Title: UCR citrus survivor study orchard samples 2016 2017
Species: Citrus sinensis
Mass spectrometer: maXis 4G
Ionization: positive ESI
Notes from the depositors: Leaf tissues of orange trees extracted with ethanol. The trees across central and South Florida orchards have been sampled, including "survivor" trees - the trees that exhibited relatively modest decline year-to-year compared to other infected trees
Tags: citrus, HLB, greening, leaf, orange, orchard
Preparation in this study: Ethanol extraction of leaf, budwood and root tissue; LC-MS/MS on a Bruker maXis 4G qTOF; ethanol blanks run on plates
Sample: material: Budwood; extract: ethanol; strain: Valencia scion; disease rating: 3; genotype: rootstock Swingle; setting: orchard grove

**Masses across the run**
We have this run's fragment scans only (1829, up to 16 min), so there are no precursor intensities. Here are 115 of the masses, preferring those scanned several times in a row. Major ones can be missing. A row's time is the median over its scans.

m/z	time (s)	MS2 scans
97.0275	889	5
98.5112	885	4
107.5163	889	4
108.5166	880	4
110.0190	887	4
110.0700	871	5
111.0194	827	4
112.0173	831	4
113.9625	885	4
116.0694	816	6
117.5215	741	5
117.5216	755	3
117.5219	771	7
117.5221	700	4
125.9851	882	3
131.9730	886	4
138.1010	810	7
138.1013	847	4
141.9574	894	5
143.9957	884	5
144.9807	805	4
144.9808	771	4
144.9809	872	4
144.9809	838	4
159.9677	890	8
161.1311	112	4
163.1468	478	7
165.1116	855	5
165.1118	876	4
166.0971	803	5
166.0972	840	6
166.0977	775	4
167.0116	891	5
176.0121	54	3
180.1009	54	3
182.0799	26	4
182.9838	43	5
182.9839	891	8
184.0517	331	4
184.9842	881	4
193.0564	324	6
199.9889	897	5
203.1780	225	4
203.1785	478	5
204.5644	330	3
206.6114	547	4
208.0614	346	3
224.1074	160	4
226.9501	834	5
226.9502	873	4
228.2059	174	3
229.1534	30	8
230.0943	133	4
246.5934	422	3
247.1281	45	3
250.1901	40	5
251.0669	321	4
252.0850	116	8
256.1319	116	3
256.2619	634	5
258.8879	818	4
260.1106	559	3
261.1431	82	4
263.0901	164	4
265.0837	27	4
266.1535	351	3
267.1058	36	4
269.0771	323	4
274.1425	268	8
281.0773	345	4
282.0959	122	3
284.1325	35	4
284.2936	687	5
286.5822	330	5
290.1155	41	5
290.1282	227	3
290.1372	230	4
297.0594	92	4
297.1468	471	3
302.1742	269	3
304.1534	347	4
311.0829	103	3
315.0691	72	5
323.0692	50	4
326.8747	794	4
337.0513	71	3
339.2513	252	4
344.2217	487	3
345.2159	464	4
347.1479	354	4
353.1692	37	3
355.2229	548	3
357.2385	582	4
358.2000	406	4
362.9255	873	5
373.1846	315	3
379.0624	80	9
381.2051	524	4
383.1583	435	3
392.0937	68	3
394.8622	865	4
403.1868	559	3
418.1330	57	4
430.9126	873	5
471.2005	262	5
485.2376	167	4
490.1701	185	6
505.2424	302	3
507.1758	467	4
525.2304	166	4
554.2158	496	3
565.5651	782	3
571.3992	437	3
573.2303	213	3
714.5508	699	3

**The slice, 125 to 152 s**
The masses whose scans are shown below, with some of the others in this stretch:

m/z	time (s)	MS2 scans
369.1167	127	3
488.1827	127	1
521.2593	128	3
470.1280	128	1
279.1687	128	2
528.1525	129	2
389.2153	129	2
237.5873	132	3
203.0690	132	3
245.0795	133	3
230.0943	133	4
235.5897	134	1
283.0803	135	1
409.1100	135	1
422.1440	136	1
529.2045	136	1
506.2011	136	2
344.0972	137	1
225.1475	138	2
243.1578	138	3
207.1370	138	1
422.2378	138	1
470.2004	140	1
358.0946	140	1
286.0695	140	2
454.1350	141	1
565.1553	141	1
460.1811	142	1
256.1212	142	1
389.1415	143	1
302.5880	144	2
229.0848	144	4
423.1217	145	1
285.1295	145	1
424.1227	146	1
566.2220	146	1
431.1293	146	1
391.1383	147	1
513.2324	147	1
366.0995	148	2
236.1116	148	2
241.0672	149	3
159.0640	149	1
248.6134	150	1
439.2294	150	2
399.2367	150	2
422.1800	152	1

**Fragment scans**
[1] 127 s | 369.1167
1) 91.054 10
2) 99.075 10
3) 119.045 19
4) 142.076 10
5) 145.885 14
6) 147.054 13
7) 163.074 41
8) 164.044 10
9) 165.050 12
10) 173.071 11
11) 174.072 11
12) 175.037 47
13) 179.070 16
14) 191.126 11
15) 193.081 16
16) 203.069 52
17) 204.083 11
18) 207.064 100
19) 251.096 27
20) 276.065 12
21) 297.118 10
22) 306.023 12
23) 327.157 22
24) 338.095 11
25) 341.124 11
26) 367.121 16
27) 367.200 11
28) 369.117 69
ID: Tentative composition C17H21O9+. (p = 0.63).
Fragment ions: 91.054 C7H7+; 163.074 C10H11O2+; 175.037 C10H7O3+ (loss of C7H14O6); 179.070 C10H11O3+ (loss of C7H10O6); 203.069 C12H11O3+ (loss of C5H10O6); 207.064 C11H11O4+ (loss of C6H10O5); 341.124 C16H21O8+ (loss of CO); 369.117 precursor

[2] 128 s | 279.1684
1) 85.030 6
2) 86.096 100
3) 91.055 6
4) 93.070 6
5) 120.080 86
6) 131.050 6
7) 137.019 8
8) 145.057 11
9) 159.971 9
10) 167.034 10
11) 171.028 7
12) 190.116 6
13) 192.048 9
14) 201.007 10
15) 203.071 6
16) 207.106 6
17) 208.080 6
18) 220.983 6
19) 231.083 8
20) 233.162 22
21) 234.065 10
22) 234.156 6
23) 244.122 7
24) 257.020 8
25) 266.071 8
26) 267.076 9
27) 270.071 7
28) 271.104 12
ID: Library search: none. Tentative formulas, best first: C15H23N2O3+, score 0.26. Neutral losses: CH2O2 to 233.162. Fragments with one fitting formula: 93.070 C7H9+, 86.096 C5H12N+. Often a marker: 86.096 (leucine or isoleucine immonium); isomers are possible.

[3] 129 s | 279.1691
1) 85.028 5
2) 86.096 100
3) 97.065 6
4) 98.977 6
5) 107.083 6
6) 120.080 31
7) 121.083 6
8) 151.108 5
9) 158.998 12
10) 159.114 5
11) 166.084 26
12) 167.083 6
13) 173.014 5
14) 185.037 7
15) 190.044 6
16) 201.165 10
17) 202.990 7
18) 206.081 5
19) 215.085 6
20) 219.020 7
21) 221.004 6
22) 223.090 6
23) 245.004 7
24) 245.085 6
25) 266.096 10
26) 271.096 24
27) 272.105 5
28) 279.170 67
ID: C15H23N2O3+; most likely C15H22N2O3 as [M+H]+. No structure assigned. (p = 0.84).
Candidates for C15H22N2O3 [M+H]+, with the chance of each: 0.21 H-Leu-Phe-OH, CC(C)CC(N)C(=O)NC(Cc1ccccc1)C(=O)O; 0.18 H-Ile-Phe, CCC(C)C(N)C(=O)NC(Cc1ccccc1)C(=O)O; 0.61 something else
Fragment ions: 85.028 C4H5O2+ (loss of C11H18N2O); 86.096 C5H12N+ (loss of C10H11NO3); 97.065 C6H9O+ (loss of C9H14N2O2); 120.080 C8H10N+ (loss of C7H13NO3); 166.084 C9H12NO2+ (loss of C6H11NO); 206.081 C11H12NO3+ (loss of C4H11N); 279.170 precursor

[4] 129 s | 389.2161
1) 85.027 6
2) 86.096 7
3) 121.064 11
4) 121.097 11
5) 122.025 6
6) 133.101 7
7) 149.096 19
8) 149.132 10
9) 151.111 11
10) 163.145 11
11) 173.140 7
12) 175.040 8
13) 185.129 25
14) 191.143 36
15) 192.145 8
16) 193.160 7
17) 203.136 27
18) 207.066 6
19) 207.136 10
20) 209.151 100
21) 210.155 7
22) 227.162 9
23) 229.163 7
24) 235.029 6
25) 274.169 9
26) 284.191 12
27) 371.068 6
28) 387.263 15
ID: C19H33O8+; most likely C19H32O8 as [M+H]+. No structure assigned. (p = 0.83).
Candidates for C19H32O8 [M+H]+, with the chance of each: 0.14 icariside B5, CC1=CC(=O)CC(C)(C)C1(O)CCC(C)OC1OC(CO)C(O)C(O)C1O; 0.04 Ascleposide E, CC(=O)CCC1C2(C)COC1(C)CC(OC1OC(CO)C(O)C(O)C1O)C2; 0.04 CC(=O)CCC1=C(C)C(OC2OC(CO)C(O)C(O)C2O)C(O)CC1(C)C; 0.78 something else
Fragment ions: 85.027 C4H5O2+; 121.064 C8H9O+; 133.101 C10H13+; 149.096 C10H13O+; 149.132 C11H17+; 151.111 C10H15O+; 191.143 C13H19O+ (loss of C6H14O7); 207.136 C13H19O2+ (loss of C6H14O6); 209.151 C13H21O2+ (loss of C6H12O6); 227.162 C13H23O3+ (loss of C6H10O5)

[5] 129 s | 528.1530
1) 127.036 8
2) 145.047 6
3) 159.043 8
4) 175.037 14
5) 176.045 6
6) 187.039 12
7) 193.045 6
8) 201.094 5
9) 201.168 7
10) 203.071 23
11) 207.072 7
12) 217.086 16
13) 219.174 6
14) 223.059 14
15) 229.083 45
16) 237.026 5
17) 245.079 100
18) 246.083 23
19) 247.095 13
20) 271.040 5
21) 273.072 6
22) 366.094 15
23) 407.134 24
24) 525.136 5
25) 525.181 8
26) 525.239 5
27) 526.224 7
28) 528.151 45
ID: C23H30NO11S+; most likely C23H29NO11S as [M+H]+. No structure assigned. (p = 0.77).
Candidates for C23H29NO11S [M+H]+, with the chance of each: 0.20 CC1(C)Oc2ccc3ccc(=O)oc3c2C(SCC(N)C(=O)O)C1OC1OC(CO)C(O)C(O)C1O (in silico); 0.80 something else
Fragment ions: 145.047 C6H9O4+; 159.043 C10H7O2+; 175.037 C10H7O3+; 187.039 C11H7O3+; 201.094 C10H17O2S+; 203.071 C9H15O3S+; 217.086 C13H13O3+; 219.174 C15H23O+; 223.059 C11H11O5+; 229.083 C14H13O3+; 245.079 C14H13O4+; 247.095 C14H15O4+; 271.040 C15H11O3S+; 366.094 C20H16NO6+; 528.151 precursor

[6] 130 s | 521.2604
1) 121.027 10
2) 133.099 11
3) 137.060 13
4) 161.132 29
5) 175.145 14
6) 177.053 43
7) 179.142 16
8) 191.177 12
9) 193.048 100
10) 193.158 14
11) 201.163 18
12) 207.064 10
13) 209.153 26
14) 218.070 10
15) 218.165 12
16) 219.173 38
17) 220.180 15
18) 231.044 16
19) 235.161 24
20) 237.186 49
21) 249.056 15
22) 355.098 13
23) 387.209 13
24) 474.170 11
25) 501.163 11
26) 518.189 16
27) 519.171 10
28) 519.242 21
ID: Tentative composition C24H41O12+. (p = 0.75).
Fragment ions: 121.027 C7H5O2+; 137.060 C8H9O2+; 161.132 C12H17+; 177.053 C10H9O3+; 179.142 C12H19O+; 191.177 C14H23+; 193.048 C10H9O4+; 193.158 C13H21O+; 201.163 C15H21+; 207.064 C11H11O4+; 209.153 C13H21O2+; 219.173 C15H23O+

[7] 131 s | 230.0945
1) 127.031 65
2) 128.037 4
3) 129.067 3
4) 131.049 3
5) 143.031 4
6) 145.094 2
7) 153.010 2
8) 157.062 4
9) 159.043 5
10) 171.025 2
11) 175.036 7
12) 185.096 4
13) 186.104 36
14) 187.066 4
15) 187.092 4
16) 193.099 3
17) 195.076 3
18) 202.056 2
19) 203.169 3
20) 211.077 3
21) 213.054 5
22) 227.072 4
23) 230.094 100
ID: Ion formula C9H16N3O2S+; adduct and structure open. (p = 1.00). Class: Carboxylic acids and derivatives.
Fragment ions: 127.031 C5H7N2S+ (loss of C4H9NO2); 186.104 C8H16N3S+ (loss of CO2); 230.094 precursor

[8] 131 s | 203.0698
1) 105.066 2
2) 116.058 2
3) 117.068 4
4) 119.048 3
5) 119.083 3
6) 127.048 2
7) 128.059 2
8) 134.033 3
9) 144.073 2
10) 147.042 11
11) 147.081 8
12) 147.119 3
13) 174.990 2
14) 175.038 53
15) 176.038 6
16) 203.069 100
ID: Tentative composition C12H11O3+. Possibly formed in the source. (p = 0.74).
Fragment ions: 117.068 C9H9+ (loss of C3H2O3); 119.048 C8H7O+ (loss of C4H4O2); 147.081 C10H11O+ (loss of C2O2); 175.038 C10H7O3+ (loss of C2H4); 203.069 precursor

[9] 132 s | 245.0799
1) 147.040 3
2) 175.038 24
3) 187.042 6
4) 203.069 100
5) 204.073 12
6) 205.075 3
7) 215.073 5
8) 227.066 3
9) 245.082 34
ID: Ion formula C14H13O4+; adduct and structure open. A better scan would help confirm this. (p = 0.96).
Candidates, with the chance of each: 0.23 Khellactone, CC1(C)Oc2ccc3ccc(=O)oc3c2C(O)C1O as [M+H-H2O]+; 0.09 Suberenone, COc1cc2oc(=O)ccc2cc1C=CC(C)=O as [M+H]+; 0.06 (2-oxo-8-prop-2-enylchromen-7-yl) acetate, C=CCc1c(OC(C)=O)ccc2ccc(=O)oc12 as [M+H]+; 0.62 something else
Fragment ions: 175.038 C10H7O3+ (loss of C4H6O); 203.069 C12H11O3+ (loss of C2H2O); 245.082 precursor

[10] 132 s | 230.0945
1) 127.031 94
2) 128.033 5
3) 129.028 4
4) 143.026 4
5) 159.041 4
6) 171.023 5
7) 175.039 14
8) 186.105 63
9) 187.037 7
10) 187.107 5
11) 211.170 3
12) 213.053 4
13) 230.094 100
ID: Ion formula C9H16N3O2S+; adduct and structure open. (p = 1.00).
Fragment ions: 127.031 C5H7N2S+ (loss of C4H9NO2); 143.026 C5H7N2OS+ (loss of C4H9NO); 171.023 C6H7N2O2S+ (loss of C3H9N); 186.105 C8H16N3S+ (loss of CO2); 230.094 precursor

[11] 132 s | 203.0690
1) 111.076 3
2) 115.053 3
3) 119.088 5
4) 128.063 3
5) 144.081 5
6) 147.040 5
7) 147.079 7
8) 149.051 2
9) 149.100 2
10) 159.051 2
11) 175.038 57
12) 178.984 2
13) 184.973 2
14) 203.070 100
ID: Tentative composition C12H11O3+. A better scan would help confirm this. (p = 0.74).
Candidates for C12H10O3 [M+H]+, with the chance of each: 0.07 4-ethoxynaphthalene-1,2-dione, CCOC1=CC(=O)C(=O)c2ccccc21; 0.04 7-hydroxy-6-prop-2-enylchromen-2-one, C=CCc1cc2ccc(=O)oc2cc1O; 0.04 3-hydroxy-4-prop-2-enylchromen-2-one, C=CCc1c(O)c(=O)oc2ccccc12; 0.85 something else
Fragment ions: 115.053 C9H7+ (loss of C3H4O3); 147.079 C10H11O+ (loss of C2O2); 175.038 C10H7O3+ (loss of C2H4); 203.070 precursor

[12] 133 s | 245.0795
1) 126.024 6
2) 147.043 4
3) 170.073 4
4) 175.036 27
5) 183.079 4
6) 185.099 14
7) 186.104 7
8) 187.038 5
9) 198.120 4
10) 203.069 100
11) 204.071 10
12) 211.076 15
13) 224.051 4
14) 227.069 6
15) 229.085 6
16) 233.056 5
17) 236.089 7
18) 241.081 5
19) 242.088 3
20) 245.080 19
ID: Ion formula C14H13O4+; adduct and structure open. (p = 1.00).
Fragment ions: 147.043 C9H7O2+ (loss of C5H6O2); 175.036 C10H7O3+ (loss of C4H6O); 187.038 C11H7O3+ (loss of C3H6O); 203.069 C12H11O3+ (loss of C2H2O); 227.069 C14H11O3+ (loss of H2O); 245.080 precursor

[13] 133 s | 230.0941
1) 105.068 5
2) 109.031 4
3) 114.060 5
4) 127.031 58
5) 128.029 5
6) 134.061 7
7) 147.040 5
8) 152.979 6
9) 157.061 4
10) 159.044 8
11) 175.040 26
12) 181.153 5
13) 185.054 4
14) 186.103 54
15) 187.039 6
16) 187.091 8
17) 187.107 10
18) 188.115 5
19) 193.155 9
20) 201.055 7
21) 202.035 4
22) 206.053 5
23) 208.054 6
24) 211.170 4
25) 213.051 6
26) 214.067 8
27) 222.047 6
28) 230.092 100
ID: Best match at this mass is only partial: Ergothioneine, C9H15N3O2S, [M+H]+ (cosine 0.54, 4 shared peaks). No confident formula. Neutral losses: CO2 to 186.103.

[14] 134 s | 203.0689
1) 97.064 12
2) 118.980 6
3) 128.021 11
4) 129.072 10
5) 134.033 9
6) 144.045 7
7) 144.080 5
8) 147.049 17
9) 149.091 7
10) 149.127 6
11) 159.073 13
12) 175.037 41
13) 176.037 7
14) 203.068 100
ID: Ion formula C12H11O3+; adduct and structure open. A better scan would help confirm this.

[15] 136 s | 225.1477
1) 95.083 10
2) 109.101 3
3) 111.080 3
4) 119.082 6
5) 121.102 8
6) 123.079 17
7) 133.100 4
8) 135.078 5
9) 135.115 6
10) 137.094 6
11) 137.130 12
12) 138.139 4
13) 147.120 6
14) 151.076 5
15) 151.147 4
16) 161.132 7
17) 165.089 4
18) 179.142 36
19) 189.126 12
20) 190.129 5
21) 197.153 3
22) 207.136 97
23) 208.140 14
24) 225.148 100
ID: Ion formula C13H21O3+; adduct and structure open. (p = 1.00).
Fragment ions: 123.079 C8H11O+ (loss of C5H10O2); 133.100 C10H13+ (loss of C3H8O3); 135.115 C10H15+ (loss of C3H6O3); 137.094 C9H13O+ (loss of C4H8O2); 161.132 C12H17+ (loss of CH2O2 + H2O); 165.089 C10H13O2+ (loss of C3H8O); 179.142 C12H19O+ (loss of CH2O2); 189.126 C13H17O+ (loss of 2 H2O); 207.136 C13H19O2+ (loss of H2O); 225.148 precursor

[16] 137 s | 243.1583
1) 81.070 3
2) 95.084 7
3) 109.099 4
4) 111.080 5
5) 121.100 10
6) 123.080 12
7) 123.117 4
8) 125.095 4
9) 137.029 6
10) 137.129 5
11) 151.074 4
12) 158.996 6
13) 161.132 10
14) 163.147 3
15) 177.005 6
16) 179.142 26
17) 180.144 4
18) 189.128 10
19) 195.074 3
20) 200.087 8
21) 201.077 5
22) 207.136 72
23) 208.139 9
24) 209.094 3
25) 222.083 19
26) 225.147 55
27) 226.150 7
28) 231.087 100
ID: C13H23O4+; most likely C13H22O4 as [M+H]+. No structure assigned. (p = 0.81).
Fragment ions: 95.084 C7H11+ (loss of C6H12O4); 111.080 C7H11O+ (loss of C6H12O3); 121.100 C9H13+ (loss of C4H10O4); 123.080 C8H11O+ (loss of C5H12O3); 125.095 C8H13O+ (loss of C5H10O3); 161.132 C12H17+; 179.142 C12H19O+ (loss of CH2O2 + H2O); 189.128 C13H17O+ (loss of 3 H2O); 207.136 C13H19O2+ (loss of 2 H2O); 225.147 C13H21O3+ (loss of H2O)

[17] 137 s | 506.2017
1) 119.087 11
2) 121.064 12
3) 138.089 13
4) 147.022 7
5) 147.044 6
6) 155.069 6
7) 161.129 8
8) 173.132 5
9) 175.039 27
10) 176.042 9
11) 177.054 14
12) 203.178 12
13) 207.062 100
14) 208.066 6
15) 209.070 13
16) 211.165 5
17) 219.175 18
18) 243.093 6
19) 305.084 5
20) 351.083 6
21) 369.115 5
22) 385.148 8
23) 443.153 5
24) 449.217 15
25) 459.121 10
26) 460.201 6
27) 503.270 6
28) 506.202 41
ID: Tentative composition C25H32NO10+.

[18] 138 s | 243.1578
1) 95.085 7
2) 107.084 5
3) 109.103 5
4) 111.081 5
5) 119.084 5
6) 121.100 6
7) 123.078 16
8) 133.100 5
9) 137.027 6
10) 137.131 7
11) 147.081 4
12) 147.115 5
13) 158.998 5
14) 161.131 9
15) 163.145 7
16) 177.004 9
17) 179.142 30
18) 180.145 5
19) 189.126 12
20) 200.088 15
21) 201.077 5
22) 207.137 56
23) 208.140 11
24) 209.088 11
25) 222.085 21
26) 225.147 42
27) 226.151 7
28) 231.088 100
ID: C13H23O4+; most likely C13H22O4 as [M+H]+. No structure assigned. Much of the strong signal is not assigned to this ion.

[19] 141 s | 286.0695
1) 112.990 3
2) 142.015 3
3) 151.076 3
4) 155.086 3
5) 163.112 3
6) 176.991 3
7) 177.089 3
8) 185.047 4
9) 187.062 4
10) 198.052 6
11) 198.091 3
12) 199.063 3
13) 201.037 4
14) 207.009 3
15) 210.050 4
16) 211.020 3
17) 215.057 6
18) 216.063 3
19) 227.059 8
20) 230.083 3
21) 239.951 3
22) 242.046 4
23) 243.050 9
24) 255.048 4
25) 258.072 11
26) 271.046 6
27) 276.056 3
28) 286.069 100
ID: Tentative composition C15H12NO5+. A better scan would help confirm this.

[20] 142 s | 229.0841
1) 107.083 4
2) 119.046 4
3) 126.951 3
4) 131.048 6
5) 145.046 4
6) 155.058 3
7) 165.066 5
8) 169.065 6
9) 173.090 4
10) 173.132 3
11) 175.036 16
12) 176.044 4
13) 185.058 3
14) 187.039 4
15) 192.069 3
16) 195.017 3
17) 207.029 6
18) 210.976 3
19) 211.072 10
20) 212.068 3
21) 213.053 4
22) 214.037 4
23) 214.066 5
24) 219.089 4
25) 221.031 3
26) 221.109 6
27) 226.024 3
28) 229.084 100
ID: Ion formula C14H13O3+; adduct and structure open. A better scan would help confirm this.

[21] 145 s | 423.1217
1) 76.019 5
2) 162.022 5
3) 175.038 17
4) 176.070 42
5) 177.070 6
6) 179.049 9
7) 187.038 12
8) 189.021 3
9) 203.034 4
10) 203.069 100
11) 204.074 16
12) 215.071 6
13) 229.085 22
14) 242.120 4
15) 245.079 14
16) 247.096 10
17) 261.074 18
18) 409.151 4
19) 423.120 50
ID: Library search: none. Tentative formulas, best first: C19H23N2O7S+, score 0.14.

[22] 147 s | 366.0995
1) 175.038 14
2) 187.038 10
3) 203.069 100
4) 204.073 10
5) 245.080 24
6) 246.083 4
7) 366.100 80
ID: Ion formula C17H20NO6S+; adduct and structure open. (p = 0.98).
Fragment ions: 175.038 C10H7O3+ (loss of C7H13NO3S); 187.038 C11H7O3+ (loss of C6H13NO3S); 203.069 C12H11O3+ (loss of C5H9NO3S); 245.080 C14H13O4+ (loss of C3H7NO2S); 366.100 precursor

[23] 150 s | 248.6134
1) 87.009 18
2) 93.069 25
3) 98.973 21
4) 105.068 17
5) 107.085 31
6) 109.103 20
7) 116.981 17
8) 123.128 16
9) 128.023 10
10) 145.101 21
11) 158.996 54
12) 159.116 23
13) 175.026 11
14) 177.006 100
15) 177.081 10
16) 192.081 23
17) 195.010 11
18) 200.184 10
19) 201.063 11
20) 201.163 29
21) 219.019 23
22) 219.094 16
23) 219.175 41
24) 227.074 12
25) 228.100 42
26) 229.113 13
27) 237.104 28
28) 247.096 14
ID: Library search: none. No confident formula.

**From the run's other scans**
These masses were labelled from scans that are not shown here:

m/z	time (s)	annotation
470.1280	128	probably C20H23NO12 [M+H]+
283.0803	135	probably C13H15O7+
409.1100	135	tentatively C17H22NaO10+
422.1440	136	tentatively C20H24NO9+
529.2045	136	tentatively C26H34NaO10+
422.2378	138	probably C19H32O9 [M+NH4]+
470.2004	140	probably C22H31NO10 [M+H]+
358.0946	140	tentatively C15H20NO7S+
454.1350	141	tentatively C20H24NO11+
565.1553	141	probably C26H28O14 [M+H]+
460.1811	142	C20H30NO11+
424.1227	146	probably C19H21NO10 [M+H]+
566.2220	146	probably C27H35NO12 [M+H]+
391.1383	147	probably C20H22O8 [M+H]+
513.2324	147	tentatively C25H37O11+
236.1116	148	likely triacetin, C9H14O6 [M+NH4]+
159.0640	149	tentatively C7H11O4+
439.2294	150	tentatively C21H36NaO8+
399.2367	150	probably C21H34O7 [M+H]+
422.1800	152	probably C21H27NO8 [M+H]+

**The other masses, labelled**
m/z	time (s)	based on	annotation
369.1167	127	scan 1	tentatively C17H21O9+
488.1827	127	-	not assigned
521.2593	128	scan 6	tentatively C24H41O12+
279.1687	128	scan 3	probably C15H22N2O3 [M+H]+
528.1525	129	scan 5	probably C23H29NO11S [M+H]+
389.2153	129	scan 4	probably C19H32O8 [M+H]+
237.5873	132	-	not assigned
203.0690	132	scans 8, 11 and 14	tentatively C12H11O3+
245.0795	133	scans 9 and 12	probably C14H13O4+
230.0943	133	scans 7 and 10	C9H16N3O2S+
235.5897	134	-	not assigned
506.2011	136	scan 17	tentatively C25H32NO10+
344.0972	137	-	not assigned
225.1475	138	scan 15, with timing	probably [M+H-H2O]+ of the molecule that gives 243.1578 (C13H22O4)
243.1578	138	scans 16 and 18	probably C13H22O4 [M+H]+
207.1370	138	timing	probably [M+H-2H2O]+ of the molecule that gives 243.1578 (C13H22O4)
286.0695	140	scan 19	tentatively C15H12NO5+
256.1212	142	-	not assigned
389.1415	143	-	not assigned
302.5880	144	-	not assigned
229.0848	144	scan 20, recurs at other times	probably C14H13O3+ (perhaps background, or a peak's tail)
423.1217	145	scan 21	not assigned
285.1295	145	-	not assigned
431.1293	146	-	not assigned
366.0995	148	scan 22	C17H20NO6S+
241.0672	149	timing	probably [M+Na]+ of the molecule that gives 236.1116 (likely triacetin)
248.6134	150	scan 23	not assigned

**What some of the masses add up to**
- At 138 s, 3 masses probably come from one molecule, C13H22O4: 243.1578 [M+H]+, 225.1475 [M+H-H2O]+ and 207.1370 [M+H-2H2O]+.
- At 148 s, 2 masses probably come from one molecule, likely triacetin (C9H14O6): 236.1116 [M+NH4]+ and 241.0672 [M+Na]+.